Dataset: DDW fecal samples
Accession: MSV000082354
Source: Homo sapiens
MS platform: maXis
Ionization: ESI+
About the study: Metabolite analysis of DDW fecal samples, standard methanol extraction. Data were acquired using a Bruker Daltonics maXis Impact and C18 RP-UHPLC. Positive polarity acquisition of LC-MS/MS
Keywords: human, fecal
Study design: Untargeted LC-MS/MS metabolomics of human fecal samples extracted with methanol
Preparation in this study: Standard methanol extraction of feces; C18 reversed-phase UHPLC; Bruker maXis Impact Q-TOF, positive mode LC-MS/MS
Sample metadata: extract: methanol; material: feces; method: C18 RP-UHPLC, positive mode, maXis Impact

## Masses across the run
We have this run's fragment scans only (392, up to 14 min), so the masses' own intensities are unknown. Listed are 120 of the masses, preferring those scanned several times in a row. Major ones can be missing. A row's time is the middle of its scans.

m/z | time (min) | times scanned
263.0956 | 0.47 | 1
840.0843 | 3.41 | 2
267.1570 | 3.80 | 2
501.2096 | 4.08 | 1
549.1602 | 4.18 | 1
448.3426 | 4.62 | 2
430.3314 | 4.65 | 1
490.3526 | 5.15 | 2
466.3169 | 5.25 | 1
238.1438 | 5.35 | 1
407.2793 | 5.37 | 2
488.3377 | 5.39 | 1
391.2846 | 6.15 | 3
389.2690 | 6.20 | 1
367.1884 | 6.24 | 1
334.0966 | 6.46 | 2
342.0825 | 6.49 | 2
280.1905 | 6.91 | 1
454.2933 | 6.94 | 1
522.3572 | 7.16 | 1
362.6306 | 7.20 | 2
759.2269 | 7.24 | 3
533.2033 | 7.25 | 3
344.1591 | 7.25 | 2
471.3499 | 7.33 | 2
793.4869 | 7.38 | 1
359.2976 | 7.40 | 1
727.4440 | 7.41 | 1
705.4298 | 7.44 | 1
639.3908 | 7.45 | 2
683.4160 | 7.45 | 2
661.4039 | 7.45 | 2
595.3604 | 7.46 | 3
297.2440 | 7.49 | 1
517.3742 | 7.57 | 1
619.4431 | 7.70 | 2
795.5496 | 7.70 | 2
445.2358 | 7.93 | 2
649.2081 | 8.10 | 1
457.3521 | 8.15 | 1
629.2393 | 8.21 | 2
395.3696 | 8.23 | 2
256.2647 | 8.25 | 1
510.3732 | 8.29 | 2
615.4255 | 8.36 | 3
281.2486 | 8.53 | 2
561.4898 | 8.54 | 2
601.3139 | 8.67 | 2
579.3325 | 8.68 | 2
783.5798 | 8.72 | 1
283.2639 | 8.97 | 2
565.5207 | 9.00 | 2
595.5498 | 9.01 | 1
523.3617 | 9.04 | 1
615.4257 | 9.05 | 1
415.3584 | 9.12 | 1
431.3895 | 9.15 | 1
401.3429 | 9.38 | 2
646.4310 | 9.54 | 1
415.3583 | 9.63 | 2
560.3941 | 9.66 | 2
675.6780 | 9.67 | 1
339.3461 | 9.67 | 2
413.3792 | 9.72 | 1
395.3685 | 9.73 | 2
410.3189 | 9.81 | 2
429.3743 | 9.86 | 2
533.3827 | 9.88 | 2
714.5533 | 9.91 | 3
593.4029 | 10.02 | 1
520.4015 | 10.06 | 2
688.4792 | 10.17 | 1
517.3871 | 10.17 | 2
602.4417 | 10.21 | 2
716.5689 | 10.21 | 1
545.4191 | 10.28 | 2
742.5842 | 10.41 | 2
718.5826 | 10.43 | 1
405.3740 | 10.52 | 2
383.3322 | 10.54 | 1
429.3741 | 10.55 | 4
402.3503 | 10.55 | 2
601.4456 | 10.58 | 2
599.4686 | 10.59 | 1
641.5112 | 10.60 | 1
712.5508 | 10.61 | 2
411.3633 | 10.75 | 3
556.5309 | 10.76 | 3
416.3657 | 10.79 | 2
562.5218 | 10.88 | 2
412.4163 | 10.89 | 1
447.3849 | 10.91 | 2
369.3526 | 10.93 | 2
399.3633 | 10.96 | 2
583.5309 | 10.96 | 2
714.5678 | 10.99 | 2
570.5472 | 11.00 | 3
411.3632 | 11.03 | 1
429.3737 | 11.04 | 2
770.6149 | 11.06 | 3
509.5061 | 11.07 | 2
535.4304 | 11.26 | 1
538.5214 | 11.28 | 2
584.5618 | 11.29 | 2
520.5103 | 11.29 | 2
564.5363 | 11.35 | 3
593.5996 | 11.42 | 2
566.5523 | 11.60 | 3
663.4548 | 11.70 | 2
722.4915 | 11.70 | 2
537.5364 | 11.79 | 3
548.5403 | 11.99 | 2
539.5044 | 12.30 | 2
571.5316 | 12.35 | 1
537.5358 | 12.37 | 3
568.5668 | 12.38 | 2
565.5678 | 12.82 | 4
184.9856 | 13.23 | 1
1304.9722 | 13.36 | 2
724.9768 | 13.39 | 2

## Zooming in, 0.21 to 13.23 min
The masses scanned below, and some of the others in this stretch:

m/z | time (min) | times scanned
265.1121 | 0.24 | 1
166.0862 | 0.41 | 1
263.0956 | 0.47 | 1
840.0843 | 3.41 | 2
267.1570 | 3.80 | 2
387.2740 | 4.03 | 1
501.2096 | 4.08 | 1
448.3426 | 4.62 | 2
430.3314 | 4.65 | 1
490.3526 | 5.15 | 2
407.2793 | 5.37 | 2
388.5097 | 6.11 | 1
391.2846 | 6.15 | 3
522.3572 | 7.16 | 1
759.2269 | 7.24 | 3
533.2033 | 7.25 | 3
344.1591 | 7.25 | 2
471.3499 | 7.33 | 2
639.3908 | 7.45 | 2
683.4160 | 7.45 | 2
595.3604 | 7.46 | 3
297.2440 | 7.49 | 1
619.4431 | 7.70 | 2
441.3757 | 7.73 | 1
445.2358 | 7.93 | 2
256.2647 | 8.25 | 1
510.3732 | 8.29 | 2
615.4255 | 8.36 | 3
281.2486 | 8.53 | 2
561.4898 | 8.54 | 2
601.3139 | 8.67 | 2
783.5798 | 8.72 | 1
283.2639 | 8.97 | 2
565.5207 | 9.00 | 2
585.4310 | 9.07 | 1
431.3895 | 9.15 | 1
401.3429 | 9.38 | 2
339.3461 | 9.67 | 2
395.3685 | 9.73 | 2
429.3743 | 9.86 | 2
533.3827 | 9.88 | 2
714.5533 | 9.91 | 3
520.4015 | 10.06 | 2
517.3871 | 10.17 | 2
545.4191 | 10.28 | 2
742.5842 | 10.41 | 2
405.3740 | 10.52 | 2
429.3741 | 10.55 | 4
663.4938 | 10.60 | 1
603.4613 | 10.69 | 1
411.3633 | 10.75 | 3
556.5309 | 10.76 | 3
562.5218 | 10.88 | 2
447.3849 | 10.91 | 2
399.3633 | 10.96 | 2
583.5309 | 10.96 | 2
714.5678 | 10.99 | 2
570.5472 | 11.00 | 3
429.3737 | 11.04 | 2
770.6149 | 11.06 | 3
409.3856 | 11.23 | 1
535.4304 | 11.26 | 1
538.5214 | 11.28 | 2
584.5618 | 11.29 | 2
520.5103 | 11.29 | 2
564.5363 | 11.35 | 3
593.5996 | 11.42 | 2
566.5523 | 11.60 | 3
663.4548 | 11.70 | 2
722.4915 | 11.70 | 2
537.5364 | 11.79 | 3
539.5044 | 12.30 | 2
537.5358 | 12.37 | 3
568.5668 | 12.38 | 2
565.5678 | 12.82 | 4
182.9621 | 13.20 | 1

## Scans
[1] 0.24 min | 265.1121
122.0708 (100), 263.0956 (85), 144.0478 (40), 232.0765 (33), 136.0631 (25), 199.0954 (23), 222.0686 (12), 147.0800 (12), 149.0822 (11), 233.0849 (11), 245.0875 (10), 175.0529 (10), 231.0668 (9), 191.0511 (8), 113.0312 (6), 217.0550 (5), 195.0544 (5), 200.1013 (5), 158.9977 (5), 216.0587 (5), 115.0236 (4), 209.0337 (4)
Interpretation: Composition C12H17N4OS+; not identified further. Class: Diazines.
Peak formulas, by exact mass:
- m/z 233.0849 C11H13N4S+ (loss of CH4O)
- m/z 222.0686 C10H12N3OS+ (loss of C2H5N)
- m/z 217.0550 C10H9N4S+
- m/z 216.0587 C11H10N3S+
- m/z 149.0822 C7H9N4+
- m/z 147.0800 C10H11O+
- m/z 144.0478 C6H10NOS+
- m/z 136.0631 C7H8N2O+•
- m/z 122.0708 C6H8N3+

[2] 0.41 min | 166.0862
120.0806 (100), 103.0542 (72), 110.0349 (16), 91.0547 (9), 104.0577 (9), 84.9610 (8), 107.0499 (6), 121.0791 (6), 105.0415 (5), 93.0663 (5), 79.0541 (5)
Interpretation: Putatively Phenylalanine (C9H11NO2, [M+H]+): NC(Cc1ccccc1)C(=O)O.
Peak formulas, by exact mass:
- m/z 120.0806 C8H10N+ phenylalanine immonium
- m/z 107.0499 C7H7O+ (loss of C2H5NO)
- m/z 103.0542 C8H7+ (loss of CH5NO2)
- m/z 91.0547 C7H7+ benzyl/tropylium
- m/z 79.0541 C6H7+ (loss of C3H5NO2)

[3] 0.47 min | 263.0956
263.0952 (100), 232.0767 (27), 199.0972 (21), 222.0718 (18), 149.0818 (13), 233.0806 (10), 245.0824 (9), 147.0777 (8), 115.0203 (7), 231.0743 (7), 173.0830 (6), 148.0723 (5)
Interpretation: Composition C12H15N4OS+; not identified further.
Peak formulas, by exact mass:
- m/z 263.0952 C12H15N4OS+ (precursor)
- m/z 232.0767 C11H12N4S+•
- m/z 199.0972 C11H11N4+ (loss of CH4OS)
- m/z 173.0830 C9H9N4+ (loss of C3H6OS)
- m/z 149.0818 C7H9N4+

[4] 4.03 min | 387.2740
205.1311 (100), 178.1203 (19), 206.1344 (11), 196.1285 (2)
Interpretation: Composition C20H36N4NaO2+; not identified further.
Peak formulas, by exact mass:
- m/z 205.1311 C10H18N2NaO+
- m/z 178.1203 C9H17NNaO+

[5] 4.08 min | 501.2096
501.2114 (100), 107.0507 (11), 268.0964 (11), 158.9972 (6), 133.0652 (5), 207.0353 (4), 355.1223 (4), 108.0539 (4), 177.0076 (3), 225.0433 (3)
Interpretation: C25H34NaO9+; most likely C25H34O9 as [M+Na]+. No structure assigned.

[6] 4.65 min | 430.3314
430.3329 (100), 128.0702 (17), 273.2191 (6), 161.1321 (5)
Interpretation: Composition C27H44NO3+; not identified further.
Peak formulas, by exact mass:
- m/z 430.3329 C27H44NO3+ (precursor)
- m/z 161.1321 C12H17+
- m/z 128.0702 C6H10NO2+

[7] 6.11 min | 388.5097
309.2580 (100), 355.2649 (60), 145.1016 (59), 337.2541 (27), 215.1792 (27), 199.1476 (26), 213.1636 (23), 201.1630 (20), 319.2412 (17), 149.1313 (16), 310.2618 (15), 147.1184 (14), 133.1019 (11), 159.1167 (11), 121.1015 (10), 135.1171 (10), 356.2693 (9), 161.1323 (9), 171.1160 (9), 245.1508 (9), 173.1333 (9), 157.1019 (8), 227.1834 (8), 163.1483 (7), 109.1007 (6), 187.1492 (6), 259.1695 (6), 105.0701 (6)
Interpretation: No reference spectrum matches. No formula scored well. Fragments with one fitting formula: 173.1333 C13H17+, 163.1483 C12H19+, 161.1323 C12H17+, 159.1167 C12H15+, 157.1019 C12H13+, 145.1016 C11H13+, 135.1171 C10H15+, 133.1019 C10H13+, 121.1015 C9H13+, 109.1007 C8H13+, 105.0701 C8H9+.

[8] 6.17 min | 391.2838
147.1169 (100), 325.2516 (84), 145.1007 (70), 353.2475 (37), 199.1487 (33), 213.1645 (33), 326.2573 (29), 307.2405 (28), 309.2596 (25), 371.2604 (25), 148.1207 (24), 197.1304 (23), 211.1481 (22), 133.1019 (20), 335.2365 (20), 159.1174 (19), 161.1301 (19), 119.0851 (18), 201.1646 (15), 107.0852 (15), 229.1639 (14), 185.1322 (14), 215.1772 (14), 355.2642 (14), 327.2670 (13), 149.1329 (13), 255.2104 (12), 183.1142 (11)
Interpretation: [M+H]+ of C24H38O4; best candidate, uncertain: 12-Ketolithocholic acid, CC(CCC(=O)O)C1CCC2C3CCC4CC(O)CCC4(C)C3CC(=O)C12C.
Peak formulas, by exact mass:
- m/z 355.2642 C24H35O2+ (loss of 2 H2O)
- m/z 327.2670 C23H35O+ (loss of CH2O2 + H2O)
- m/z 325.2516 C23H33O+
- m/z 309.2596 C23H33+
- m/z 255.2104 C19H27+
- m/z 213.1645 C16H21+
- m/z 211.1481 C16H19+
- m/z 201.1646 C15H21+
- m/z 199.1487 C15H19+
- m/z 185.1322 C14H17+
- m/z 159.1174 C12H15+
- m/z 149.1329 C11H17+
- m/z 147.1169 C11H15+
- m/z 145.1007 C11H13+
- m/z 133.1019 C10H13+
- m/z 119.0851 C9H11+
- m/z 107.0852 C8H11+
Structure candidates for C24H38O4 [M+H]+, most likely first:
- 12-Ketolithocholic acid, CC(CCC(=O)O)C1CCC2C3CCC4CC(O)CCC4(C)C3CC(=O)C12C (51%)
- 7beta-Hydroxy-12-oxo-5beta-cholan-24-oic Acid, CC(CCC(=O)O)C1CCC2C3C(O)CC4CCCCC4(C)C3CC(=O)C12C (4%)
- none of these (45%)

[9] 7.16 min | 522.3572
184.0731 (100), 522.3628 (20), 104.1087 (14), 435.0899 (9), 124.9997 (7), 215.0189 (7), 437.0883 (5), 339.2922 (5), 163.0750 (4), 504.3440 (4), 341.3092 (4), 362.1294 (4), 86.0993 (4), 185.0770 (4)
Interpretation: Lipid LPC 18:1 (C26H52NO7P, [M+H]+), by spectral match.
Peak formulas, by exact mass:
- m/z 504.3440 C26H51NO6P+ (loss of H2O)
- m/z 184.0731 C5H15NO4P+
- m/z 124.9997 C2H6O4P+

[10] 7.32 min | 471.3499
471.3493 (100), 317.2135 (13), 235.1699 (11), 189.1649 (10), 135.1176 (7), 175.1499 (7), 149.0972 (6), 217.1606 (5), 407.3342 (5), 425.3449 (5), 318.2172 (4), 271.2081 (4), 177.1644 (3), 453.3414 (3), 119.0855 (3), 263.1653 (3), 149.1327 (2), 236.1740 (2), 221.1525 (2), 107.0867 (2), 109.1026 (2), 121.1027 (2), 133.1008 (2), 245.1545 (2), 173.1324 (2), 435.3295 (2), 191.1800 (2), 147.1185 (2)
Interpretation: [M+H]+ of C30H46O4, probably enoxolone, CC1(C(=O)O)CCC2(C)CCC3(C)C(=CC(=O)C4C5(C)CCC(O)C(C)(C)C5CCC43C)C2C1.
Peak formulas, by exact mass:
- m/z 471.3493 C30H47O4+ (precursor)
- m/z 435.3295 C30H43O2+ (loss of 2 H2O)
- m/z 425.3449 C29H45O2+ (loss of CH2O2)
- m/z 407.3342 C29H43O+ (loss of CH2O2 + H2O)
- m/z 317.2135 C20H29O3+
- m/z 263.1653 C16H23O3+
- m/z 245.1545 C16H21O2+
- m/z 235.1699 C15H23O2+
- m/z 191.1800 C14H23+
- m/z 189.1649 C14H21+
- m/z 177.1644 C13H21+
- m/z 173.1324 C13H17+
- m/z 149.1327 C11H17+
- m/z 149.0972 C10H13O+
- m/z 135.1176 C10H15+
- m/z 133.1008 C10H13+
- m/z 119.0855 C9H11+
- m/z 107.0867 C8H11+
Structure candidates for C30H46O4 [M+H]+, most likely first:
- enoxolone, CC1(C(=O)O)CCC2(C)CCC3(C)C(=CC(=O)C4C5(C)CCC(O)C(C)(C)C5CCC43C)C2C1 (86%)
- none of these (14%)

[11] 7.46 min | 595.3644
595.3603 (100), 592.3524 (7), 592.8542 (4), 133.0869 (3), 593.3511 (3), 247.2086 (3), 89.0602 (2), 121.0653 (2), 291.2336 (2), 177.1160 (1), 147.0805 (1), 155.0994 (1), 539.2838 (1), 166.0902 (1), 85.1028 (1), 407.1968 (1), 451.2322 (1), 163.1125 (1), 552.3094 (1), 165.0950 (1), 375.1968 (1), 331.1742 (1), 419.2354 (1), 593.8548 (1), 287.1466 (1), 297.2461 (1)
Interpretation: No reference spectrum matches. No formula scored well. Fragments with one fitting formula: 163.1125 C11H15O+, 133.0869 C6H13O3+, 121.0653 C8H9O+, 89.0602 C4H9O2+.

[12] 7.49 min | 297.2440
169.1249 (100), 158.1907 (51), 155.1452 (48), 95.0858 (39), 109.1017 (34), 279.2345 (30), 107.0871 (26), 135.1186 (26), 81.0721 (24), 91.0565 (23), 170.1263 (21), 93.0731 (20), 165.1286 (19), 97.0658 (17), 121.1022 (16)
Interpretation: Ion formula probably C18H33O3+. This scan alone may not settle the call. Some main peaks are unassigned, so the spectrum may be mixed.

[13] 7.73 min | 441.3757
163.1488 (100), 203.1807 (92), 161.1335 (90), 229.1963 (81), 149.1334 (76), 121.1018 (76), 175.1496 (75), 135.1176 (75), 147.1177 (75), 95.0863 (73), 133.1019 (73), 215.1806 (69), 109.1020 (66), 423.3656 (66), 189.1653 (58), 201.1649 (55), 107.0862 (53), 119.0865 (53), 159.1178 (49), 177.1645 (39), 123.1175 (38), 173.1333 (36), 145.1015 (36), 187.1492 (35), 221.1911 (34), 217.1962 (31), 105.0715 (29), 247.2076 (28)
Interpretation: [M+H]+ of Soyaspongenol C (C30H48O2); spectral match. C1C=C2C3CC(C)(C)C=CC3(C)CCC2(C)C2(C)CCC3C(C)(CO)C(O)CCC3(C)C12.
Peak formulas, by exact mass:
- m/z 423.3656 C30H47O+ (loss of H2O)
- m/z 247.2076 C17H27O+
- m/z 229.1963 C17H25+
- m/z 221.1911 C15H25O+
- m/z 217.1962 C16H25+
- m/z 215.1806 C16H23+
- m/z 203.1807 C15H23+
- m/z 201.1649 C15H21+
- m/z 189.1653 C14H21+
- m/z 187.1492 C14H19+
- m/z 177.1645 C13H21+
- m/z 175.1496 C13H19+
- m/z 173.1333 C13H17+
- m/z 163.1488 C12H19+
- m/z 161.1335 C12H17+
- m/z 159.1178 C12H15+
- m/z 149.1334 C11H17+
- m/z 147.1177 C11H15+
- m/z 145.1015 C11H13+
- m/z 135.1176 C10H15+
- m/z 133.1019 C10H13+
- m/z 123.1175 C9H15+
- m/z 121.1018 C9H13+
- m/z 119.0865 C9H11+
- m/z 109.1020 C8H13+
- m/z 107.0862 C8H11+
- m/z 95.0863 C7H11+

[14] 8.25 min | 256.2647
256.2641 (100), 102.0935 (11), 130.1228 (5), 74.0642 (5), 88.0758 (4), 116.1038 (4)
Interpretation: Ion formula probably C16H34NO+. Possibly formed in the source.

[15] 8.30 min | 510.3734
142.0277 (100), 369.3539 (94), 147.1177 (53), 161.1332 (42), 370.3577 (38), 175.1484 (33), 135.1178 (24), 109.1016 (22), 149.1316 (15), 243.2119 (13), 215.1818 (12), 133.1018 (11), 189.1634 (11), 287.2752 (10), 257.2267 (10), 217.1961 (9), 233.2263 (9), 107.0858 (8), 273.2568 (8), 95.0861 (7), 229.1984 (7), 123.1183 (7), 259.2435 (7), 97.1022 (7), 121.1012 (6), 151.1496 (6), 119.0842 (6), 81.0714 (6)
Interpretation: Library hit: CC(C)CCCC(C)C1CCC2C3CC=C4CC(OP(=O)(O)OCCN)CCC4(C)C3CCC12C; C29H52NO4P; [M+H]+.
Peak formulas, by exact mass:
- m/z 369.3539 C27H45+
- m/z 287.2752 C21H35+
- m/z 273.2568 C20H33+
- m/z 259.2435 C19H31+
- m/z 257.2267 C19H29+
- m/z 243.2119 C18H27+
- m/z 233.2263 C17H29+
- m/z 217.1961 C16H25+
- m/z 189.1634 C14H21+
- m/z 175.1484 C13H19+
- m/z 161.1332 C12H17+
- m/z 147.1177 C11H15+
- m/z 142.0277 C2H9NO4P+
- m/z 135.1178 C10H15+
- m/z 133.1018 C10H13+
- m/z 121.1012 C9H13+
- m/z 109.1016 C8H13+
- m/z 107.0858 C8H11+
- m/z 97.1022 C7H13+
- m/z 95.0861 C7H11+

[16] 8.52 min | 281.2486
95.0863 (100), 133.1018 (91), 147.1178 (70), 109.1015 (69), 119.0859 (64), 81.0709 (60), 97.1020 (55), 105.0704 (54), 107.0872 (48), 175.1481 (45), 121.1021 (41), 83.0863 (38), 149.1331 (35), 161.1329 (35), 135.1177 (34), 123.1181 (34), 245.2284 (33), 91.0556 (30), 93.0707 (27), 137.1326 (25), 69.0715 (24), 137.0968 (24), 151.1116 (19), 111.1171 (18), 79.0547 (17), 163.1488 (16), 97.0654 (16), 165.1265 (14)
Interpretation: Composition C18H33O2+; not identified further.
Peak formulas, by exact mass:
- m/z 245.2284 C18H29+ (loss of 2 H2O)
- m/z 163.1488 C12H19+
- m/z 151.1116 C10H15O+
- m/z 149.1331 C11H17+
- m/z 147.1178 C11H15+
- m/z 137.1326 C10H17+
- m/z 137.0968 C9H13O+
- m/z 135.1177 C10H15+
- m/z 133.1018 C10H13+
- m/z 123.1181 C9H15+
- m/z 121.1021 C9H13+
- m/z 119.0859 C9H11+
- m/z 111.1171 C8H15+
- m/z 109.1015 C8H13+
- m/z 105.0704 C8H9+
- m/z 97.1020 C7H13+
- m/z 97.0654 C6H9O+
- m/z 95.0863 C7H11+
- m/z 93.0707 C7H9+
- m/z 83.0863 C6H11+
- m/z 81.0709 C6H9+
- m/z 79.0547 C6H7+

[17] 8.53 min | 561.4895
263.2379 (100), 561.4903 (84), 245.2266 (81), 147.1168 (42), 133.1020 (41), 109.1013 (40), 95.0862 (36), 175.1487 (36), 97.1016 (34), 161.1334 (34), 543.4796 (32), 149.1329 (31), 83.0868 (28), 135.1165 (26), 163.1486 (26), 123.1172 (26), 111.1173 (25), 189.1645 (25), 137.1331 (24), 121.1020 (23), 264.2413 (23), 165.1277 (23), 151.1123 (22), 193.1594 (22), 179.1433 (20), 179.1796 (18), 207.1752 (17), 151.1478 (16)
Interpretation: Composition C36H65O4+; not identified further.
Peak formulas, by exact mass:
- m/z 561.4903 C36H65O4+ (precursor)
- m/z 543.4796 C36H63O3+ (loss of H2O)
- m/z 263.2379 C18H31O+
- m/z 245.2266 C18H29+
- m/z 207.1752 C14H23O+
- m/z 193.1594 C13H21O+
- m/z 189.1645 C14H21+
- m/z 179.1796 C13H23+
- m/z 179.1433 C12H19O+
- m/z 175.1487 C13H19+
- m/z 165.1277 C11H17O+
- m/z 163.1486 C12H19+
- m/z 161.1334 C12H17+
- m/z 151.1478 C11H19+
- m/z 151.1123 C10H15O+
- m/z 149.1329 C11H17+
- m/z 147.1168 C11H15+
- m/z 137.1331 C10H17+
- m/z 135.1165 C10H15+
- m/z 133.1020 C10H13+
- m/z 123.1172 C9H15+
- m/z 121.1020 C9H13+
- m/z 111.1173 C8H15+
- m/z 109.1013 C8H13+
- m/z 97.1016 C7H13+
- m/z 95.0862 C7H11+

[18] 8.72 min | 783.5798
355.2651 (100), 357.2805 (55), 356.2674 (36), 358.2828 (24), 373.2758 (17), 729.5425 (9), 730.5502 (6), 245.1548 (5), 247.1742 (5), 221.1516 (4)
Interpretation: Tentatively CC(CCC(=O)O)C1CCC2C3C(O)CC4CC(OC(=O)CCC(C)C5CCC6C7C(O)CC8CC(O)CCC8(C)C7CC(O)C56C)CCC4(C)C3CCC12C or a related isomer (C48H78O8, [M+H]+).
Peak formulas, by exact mass:
- m/z 729.5425 C48H73O5+ (loss of 3 H2O)
- m/z 373.2758 C24H37O3+
- m/z 357.2805 C24H37O2+
- m/z 355.2651 C24H35O2+
- m/z 245.1548 C16H21O2+
Structure candidates for C48H78O8 [M+H]+, most likely first:
- CC(CCC(=O)O)C1CCC2C3C(O)CC4CC(OC(=O)CCC(C)C5CCC6C7C(O)CC8CC(O)CCC8(C)C7CC(O)C56C)CCC4(C)C3CCC12C (42%)
- CC(CCC(=O)OC1CCC2(C)C(C1)CC(O)C1C2CC(O)C2(C)C(C(C)CCC(=O)O)CCC12)C1CCC2C3CCC4CC(O)CCC4(C)C3CC(O)C12C (12%)
- CC(CCC(=O)OC1CCC2(C)C(C1)CC(O)C1C2CC(O)C2(C)C(C(C)CCC(=O)O)CCC12)C1CCC2C3C(O)CC4CC(O)CCC4(C)C3CCC12C (7%)
- none of these (39%)

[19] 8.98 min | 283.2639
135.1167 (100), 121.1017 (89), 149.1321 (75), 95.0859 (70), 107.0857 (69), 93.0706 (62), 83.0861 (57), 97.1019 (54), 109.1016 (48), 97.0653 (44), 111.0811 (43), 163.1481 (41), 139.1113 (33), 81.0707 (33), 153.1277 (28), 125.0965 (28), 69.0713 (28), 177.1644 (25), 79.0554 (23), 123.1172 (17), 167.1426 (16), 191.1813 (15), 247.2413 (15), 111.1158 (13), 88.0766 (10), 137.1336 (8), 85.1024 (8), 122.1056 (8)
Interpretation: C18H35O2+; most likely C18H34O2 as [M+H]+. No structure assigned. Class: Fatty Acyls.
Peak formulas, by exact mass:
- m/z 247.2413 C18H31+ (loss of 2 H2O)
- m/z 167.1426 C11H19O+
- m/z 153.1277 C10H17O+
- m/z 149.1321 C11H17+
- m/z 139.1113 C9H15O+
- m/z 137.1336 C10H17+
- m/z 135.1167 C10H15+
- m/z 125.0965 C8H13O+
- m/z 123.1172 C9H15+
- m/z 121.1017 C9H13+
- m/z 111.0811 C7H11O+
- m/z 109.1016 C8H13+
- m/z 107.0857 C8H11+
- m/z 97.1019 C7H13+
- m/z 97.0653 C6H9O+
- m/z 95.0859 C7H11+
- m/z 93.0706 C7H9+
- m/z 85.1024 C6H13+
- m/z 83.0861 C6H11+
- m/z 81.0707 C6H9+
- m/z 79.0554 C6H7+

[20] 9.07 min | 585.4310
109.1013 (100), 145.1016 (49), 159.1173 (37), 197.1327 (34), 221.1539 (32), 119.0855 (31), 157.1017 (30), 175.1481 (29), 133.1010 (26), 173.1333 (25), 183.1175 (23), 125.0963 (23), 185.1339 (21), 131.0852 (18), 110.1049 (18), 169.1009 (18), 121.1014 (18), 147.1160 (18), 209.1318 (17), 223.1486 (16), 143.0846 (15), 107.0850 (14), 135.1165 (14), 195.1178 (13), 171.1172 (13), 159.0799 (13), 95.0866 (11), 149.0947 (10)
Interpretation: C40H56O3, [M+H]+: Antheraxanthin or an isomer (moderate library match). CC(C=CC=C(C)C=CC1=C(C)CC(O)CC1(C)C)=CC=CC=C(C)C=CC=C(C)C=CC12OC1(C)CC(O)CC2(C)C.
Peak formulas, by exact mass:
- m/z 223.1486 C17H19+
- m/z 221.1539 C14H21O2+
- m/z 209.1318 C16H17+
- m/z 197.1327 C15H17+
- m/z 195.1178 C15H15+
- m/z 185.1339 C14H17+
- m/z 183.1175 C14H15+
- m/z 175.1481 C13H19+
- m/z 173.1333 C13H17+
- m/z 171.1172 C13H15+
- m/z 169.1009 C13H13+
- m/z 159.1173 C12H15+
- m/z 157.1017 C12H13+
- m/z 145.1016 C11H13+
- m/z 135.1165 C10H15+
- m/z 133.1010 C10H13+
- m/z 131.0852 C10H11+
- m/z 121.1014 C9H13+
- m/z 119.0855 C9H11+
- m/z 109.1013 C8H13+
- m/z 107.0850 C8H11+
- m/z 95.0866 C7H11+

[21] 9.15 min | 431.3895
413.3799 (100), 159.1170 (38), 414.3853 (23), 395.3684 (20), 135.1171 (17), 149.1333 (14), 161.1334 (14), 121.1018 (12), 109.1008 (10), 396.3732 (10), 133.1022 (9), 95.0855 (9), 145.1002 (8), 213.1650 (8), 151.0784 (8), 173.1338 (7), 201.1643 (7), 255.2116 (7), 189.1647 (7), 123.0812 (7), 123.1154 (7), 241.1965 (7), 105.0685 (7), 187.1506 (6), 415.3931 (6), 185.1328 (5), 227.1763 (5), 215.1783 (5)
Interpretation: C29H51O2+; most likely C29H50O2 as [M+H]+. No structure assigned.
Peak formulas, by exact mass:
- m/z 413.3799 C29H49O+ (loss of H2O)
- m/z 396.3732 C29H48+•
- m/z 395.3684 C29H47+ (loss of 2 H2O)
- m/z 213.1650 C16H21+
- m/z 201.1643 C15H21+
- m/z 189.1647 C14H21+
- m/z 185.1328 C14H17+
- m/z 173.1338 C13H17+
- m/z 161.1334 C12H17+
- m/z 159.1170 C12H15+
- m/z 149.1333 C11H17+
- m/z 135.1171 C10H15+
- m/z 133.1022 C10H13+
- m/z 123.0812 C8H11O+
- m/z 121.1018 C9H13+
- m/z 109.1008 C8H13+
- m/z 95.0855 C7H11+
Structure candidates for C29H50O2 [M+H]+, most likely first:
- CCC(CCC(C)C1CCC2C3CC4OC45CC(O)CCC5(C)C3CCC12C)C(C)C (9%)
- CCC(CCC(C)C1CCC2C3CC=C4CC(O)CCC4(CO)C3CCC12C)C(C)C (4%)
- none of these (87%)

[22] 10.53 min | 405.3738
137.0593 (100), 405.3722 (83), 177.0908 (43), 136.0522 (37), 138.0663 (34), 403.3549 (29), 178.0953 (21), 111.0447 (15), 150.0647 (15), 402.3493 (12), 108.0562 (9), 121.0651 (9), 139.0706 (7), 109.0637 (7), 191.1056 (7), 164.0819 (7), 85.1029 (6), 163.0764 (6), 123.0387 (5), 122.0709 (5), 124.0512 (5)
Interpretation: Tentatively 5-henicosylbenzene-1,3-diol, CCCCCCCCCCCCCCCCCCCCCc1cc(O)cc(O)c1 or a related isomer (C27H48O2, [M+H]+).

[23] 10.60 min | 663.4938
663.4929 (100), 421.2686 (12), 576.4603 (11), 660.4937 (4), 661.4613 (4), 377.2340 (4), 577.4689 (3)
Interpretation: Ion formula probably C36H68N2NaO7+.
Peak formulas, by exact mass:
- m/z 663.4929 C36H68N2NaO7+ (precursor)
- m/z 421.2686 C21H38N2NaO5+
Structure candidates for C36H68N2O7 [M+Na]+, most likely first:
- CC(C)CCCCCCCCCCCC(=O)OC(CCCCCCCCCCC(C)C)CC(=O)NCC(=O)NC(CO)C(=O)O (42%)
- Topostin D (D640), CCCCCCCCCCCCCC(CC(=O)NCC(=O)NC(CO)C(=O)O)OC(=O)CCCCCCCCCCCC(C)C (5%)
- none of these (53%)

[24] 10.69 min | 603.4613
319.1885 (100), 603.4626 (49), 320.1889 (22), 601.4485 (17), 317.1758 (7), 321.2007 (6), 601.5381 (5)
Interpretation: Ion formula probably C35H64NaO6+.
Peak formulas, by exact mass:
- m/z 603.4626 C35H64NaO6+ (precursor)
- m/z 319.1885 C17H28NaO4+
Structure candidates for C35H64O6 [M+Na]+, most likely first:
- Longifolicin, CCCCCCCCCCCCCCC(O)C1CCC(C(O)CCC(O)CCCCCCCC2=CC(C)OC2=O)O1 (4%)
- Murisolin, CCCCCCCCCCCCC(O)C1CCC(C(O)CCCCCCCCCCC(O)CC2=CC(C)OC2=O)O1 (4%)
- Corossoline, CCCCCCCCCCCCC(O)C1CCC(C(O)CCCCC(O)CCCCCCCC2=CC(C)OC2=O)O1 (3%)
- none of these (89%)

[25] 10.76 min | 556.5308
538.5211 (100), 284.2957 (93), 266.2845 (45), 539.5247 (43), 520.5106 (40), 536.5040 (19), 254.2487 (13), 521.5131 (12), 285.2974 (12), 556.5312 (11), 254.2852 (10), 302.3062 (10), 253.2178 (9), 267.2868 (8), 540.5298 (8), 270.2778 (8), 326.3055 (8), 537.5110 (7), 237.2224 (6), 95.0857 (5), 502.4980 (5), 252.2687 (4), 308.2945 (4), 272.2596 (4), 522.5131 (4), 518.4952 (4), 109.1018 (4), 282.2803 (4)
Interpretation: Probably Cer 34:0;O3, C34H69NO4, as [M+H]+.
Peak formulas, by exact mass:
- m/z 556.5312 C34H70NO4+ (precursor)
- m/z 538.5211 C34H68NO3+ (loss of H2O)
- m/z 520.5106 C34H66NO2+ (loss of 2 H2O)
- m/z 502.4980 C34H64NO+ (loss of 3 H2O)
- m/z 326.3055 C20H40NO2+
- m/z 302.3062 C18H40NO2+
- m/z 284.2957 C18H38NO+
- m/z 270.2778 C17H36NO+
- m/z 266.2845 C18H36N+
- m/z 254.2852 C17H36N+
- m/z 254.2487 C16H32NO+
- m/z 253.2178 C16H29O2+
- m/z 237.2224 C16H29O+
- m/z 95.0857 C7H11+

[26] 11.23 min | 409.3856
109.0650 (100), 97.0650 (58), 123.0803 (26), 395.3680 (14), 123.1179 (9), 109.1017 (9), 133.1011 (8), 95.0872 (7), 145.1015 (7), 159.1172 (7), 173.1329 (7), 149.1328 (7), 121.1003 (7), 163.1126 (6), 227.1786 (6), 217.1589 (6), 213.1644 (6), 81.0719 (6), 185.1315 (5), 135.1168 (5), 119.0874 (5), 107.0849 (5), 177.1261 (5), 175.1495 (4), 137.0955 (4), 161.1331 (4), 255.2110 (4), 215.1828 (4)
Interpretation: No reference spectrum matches. No formula scored well. Fragments with one fitting formula: 173.1329 C13H17+, 163.1126 C11H15O+, 159.1172 C12H15+, 149.1328 C11H17+, 145.1015 C11H13+, 135.1168 C10H15+, 133.1011 C10H13+, 123.1179 C9H15+, 109.1017 C8H13+.

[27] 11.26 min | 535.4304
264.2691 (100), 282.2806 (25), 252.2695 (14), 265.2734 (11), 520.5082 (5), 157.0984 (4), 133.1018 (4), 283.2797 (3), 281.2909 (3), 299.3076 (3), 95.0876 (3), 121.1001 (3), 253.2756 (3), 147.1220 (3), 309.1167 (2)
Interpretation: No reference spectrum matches. Tentative formulas, best first: C32H59N2O2S+, score 0.70; C28H59N2O7+, score 0.09. Top candidate: [M+H]+ of C32H58N2O2S. Under C32H59N2O2S+: assigned product ions: 282.2806 C18H36NO+, 264.2691 C18H34N+, 252.2695 C17H34N+, 157.0984 C7H13N2O2+.

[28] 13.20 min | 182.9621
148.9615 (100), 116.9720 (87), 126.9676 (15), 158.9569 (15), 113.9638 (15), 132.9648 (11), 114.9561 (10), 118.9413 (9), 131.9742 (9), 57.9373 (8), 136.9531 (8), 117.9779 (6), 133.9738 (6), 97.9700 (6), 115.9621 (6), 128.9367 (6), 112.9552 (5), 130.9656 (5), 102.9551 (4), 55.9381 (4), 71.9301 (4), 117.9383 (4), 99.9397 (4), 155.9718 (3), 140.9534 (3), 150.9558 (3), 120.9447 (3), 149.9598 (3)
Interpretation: Likely inorganic or metal-containing ion.

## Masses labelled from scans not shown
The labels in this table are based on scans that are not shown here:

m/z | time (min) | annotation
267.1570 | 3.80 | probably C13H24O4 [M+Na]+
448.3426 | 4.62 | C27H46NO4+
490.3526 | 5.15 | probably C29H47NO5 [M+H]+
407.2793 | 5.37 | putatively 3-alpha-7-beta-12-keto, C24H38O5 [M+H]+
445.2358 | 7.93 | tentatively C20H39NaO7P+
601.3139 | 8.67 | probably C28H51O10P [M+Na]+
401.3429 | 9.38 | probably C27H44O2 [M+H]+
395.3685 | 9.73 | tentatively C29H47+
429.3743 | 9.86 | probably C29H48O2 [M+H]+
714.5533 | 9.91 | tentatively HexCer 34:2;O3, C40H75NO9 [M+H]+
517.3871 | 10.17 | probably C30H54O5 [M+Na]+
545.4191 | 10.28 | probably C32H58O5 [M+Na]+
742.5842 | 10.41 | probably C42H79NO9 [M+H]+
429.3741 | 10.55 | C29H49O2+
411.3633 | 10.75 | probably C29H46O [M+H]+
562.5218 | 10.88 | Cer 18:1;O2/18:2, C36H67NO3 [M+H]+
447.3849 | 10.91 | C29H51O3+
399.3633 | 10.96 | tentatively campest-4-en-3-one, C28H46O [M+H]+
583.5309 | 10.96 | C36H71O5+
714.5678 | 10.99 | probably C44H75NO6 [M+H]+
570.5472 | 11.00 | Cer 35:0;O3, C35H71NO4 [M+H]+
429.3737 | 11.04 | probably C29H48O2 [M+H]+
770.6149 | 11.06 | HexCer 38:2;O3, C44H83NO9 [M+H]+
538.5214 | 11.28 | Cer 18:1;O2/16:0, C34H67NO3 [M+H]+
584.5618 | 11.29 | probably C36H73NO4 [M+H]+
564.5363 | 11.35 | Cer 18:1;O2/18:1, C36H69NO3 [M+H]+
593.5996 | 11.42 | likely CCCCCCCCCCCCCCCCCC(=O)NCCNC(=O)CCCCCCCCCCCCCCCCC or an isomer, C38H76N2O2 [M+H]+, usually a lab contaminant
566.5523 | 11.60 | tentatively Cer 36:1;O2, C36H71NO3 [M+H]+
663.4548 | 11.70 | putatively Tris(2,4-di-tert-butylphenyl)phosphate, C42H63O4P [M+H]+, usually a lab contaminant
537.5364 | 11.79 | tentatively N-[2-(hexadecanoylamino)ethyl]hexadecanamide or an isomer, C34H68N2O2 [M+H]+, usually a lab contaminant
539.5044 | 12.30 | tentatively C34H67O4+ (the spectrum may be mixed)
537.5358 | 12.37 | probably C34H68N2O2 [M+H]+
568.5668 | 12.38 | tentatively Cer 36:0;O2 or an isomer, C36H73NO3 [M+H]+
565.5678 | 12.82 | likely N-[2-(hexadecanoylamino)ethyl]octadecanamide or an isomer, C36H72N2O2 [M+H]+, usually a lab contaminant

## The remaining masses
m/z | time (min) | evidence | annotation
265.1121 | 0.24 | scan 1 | C12H17N4OS+
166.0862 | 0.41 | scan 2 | putatively Phenylalanine, C9H11NO2 [M+H]+
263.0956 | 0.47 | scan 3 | C12H15N4OS+
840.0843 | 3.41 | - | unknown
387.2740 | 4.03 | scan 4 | C20H36N4NaO2+
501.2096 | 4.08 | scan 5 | probably C25H34O9 [M+Na]+
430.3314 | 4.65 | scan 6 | C27H44NO3+
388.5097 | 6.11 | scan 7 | unknown
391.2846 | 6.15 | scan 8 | tentatively 12-Ketolithocholic acid, C24H38O4 [M+H]+
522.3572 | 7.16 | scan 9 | putatively LPC 18:1, C26H52NO7P [M+H]+
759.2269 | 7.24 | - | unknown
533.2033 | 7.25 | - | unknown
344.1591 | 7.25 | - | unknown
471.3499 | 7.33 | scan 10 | likely enoxolone, C30H46O4 [M+H]+
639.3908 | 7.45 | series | likely a PEG-type polymer or detergent, in a series 44.026 Da apart in neutral mass
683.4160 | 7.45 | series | likely a PEG-type polymer or detergent, in a series 44.026 Da apart in neutral mass
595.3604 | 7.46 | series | likely a PEG-type polymer or detergent, in a series 44.026 Da apart in neutral mass
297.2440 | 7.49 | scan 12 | tentatively C18H33O3+ (the spectrum may be mixed)
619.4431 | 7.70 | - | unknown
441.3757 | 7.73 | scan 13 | putatively Soyaspongenol C, C30H48O2 [M+H]+
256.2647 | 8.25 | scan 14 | tentatively C16H34NO+
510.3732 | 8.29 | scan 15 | putatively CC(C)CCCC(C)C1CCC2C3CC=C4CC(OP(=O)(O)OCCN)CCC4(C)C3CCC12C, C29H52NO4P [M+H]+
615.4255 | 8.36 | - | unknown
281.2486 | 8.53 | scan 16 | C18H33O2+
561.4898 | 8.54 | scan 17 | C36H65O4+
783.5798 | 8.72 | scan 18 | tentatively CC(CCC(=O)O)C1CCC2C3C(O)CC4CC(OC(=O)CCC(C)C5CCC6C7C(O)CC8CC(O)CCC8(C)C7CC(O)C56C)CCC4(C)C3CCC12C or an isomer, C48H78O8 [M+H]+
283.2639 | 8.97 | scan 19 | probably C18H34O2 [M+H]+
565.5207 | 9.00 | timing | probably [2M+H]+ of the molecule that gives 283.2639 (C18H34O2)
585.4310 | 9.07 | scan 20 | tentatively Antheraxanthin or an isomer, C40H56O3 [M+H]+
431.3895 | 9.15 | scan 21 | probably C29H50O2 [M+H]+
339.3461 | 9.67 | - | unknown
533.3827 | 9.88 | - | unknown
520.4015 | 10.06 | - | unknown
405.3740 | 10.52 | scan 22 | tentatively 5-henicosylbenzene-1,3-diol or an isomer, C27H48O2 [M+H]+
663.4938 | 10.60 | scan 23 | tentatively C36H68N2NaO7+
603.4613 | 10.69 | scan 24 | tentatively C35H64NaO6+
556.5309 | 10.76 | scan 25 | likely Cer 34:0;O3, C34H69NO4 [M+H]+
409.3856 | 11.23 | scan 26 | unknown
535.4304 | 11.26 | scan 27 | unknown
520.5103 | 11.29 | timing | probably [M+H-H2O]+ of the molecule that gives 538.5214 (Cer 18:1;O2/16:0)
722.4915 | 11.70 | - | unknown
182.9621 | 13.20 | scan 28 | probably an inorganic or metal-containing ion

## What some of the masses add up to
- At 8.97 min, 2 masses probably come from one molecule, C18H34O2: 283.2639 [M+H]+ and 565.5207 [2M+H]+.
- At 11.28 min, 2 masses probably come from one molecule, Cer 18:1;O2/16:0 (C34H67NO3): 538.5214 [M+H]+ and 520.5103 [M+H-H2O]+.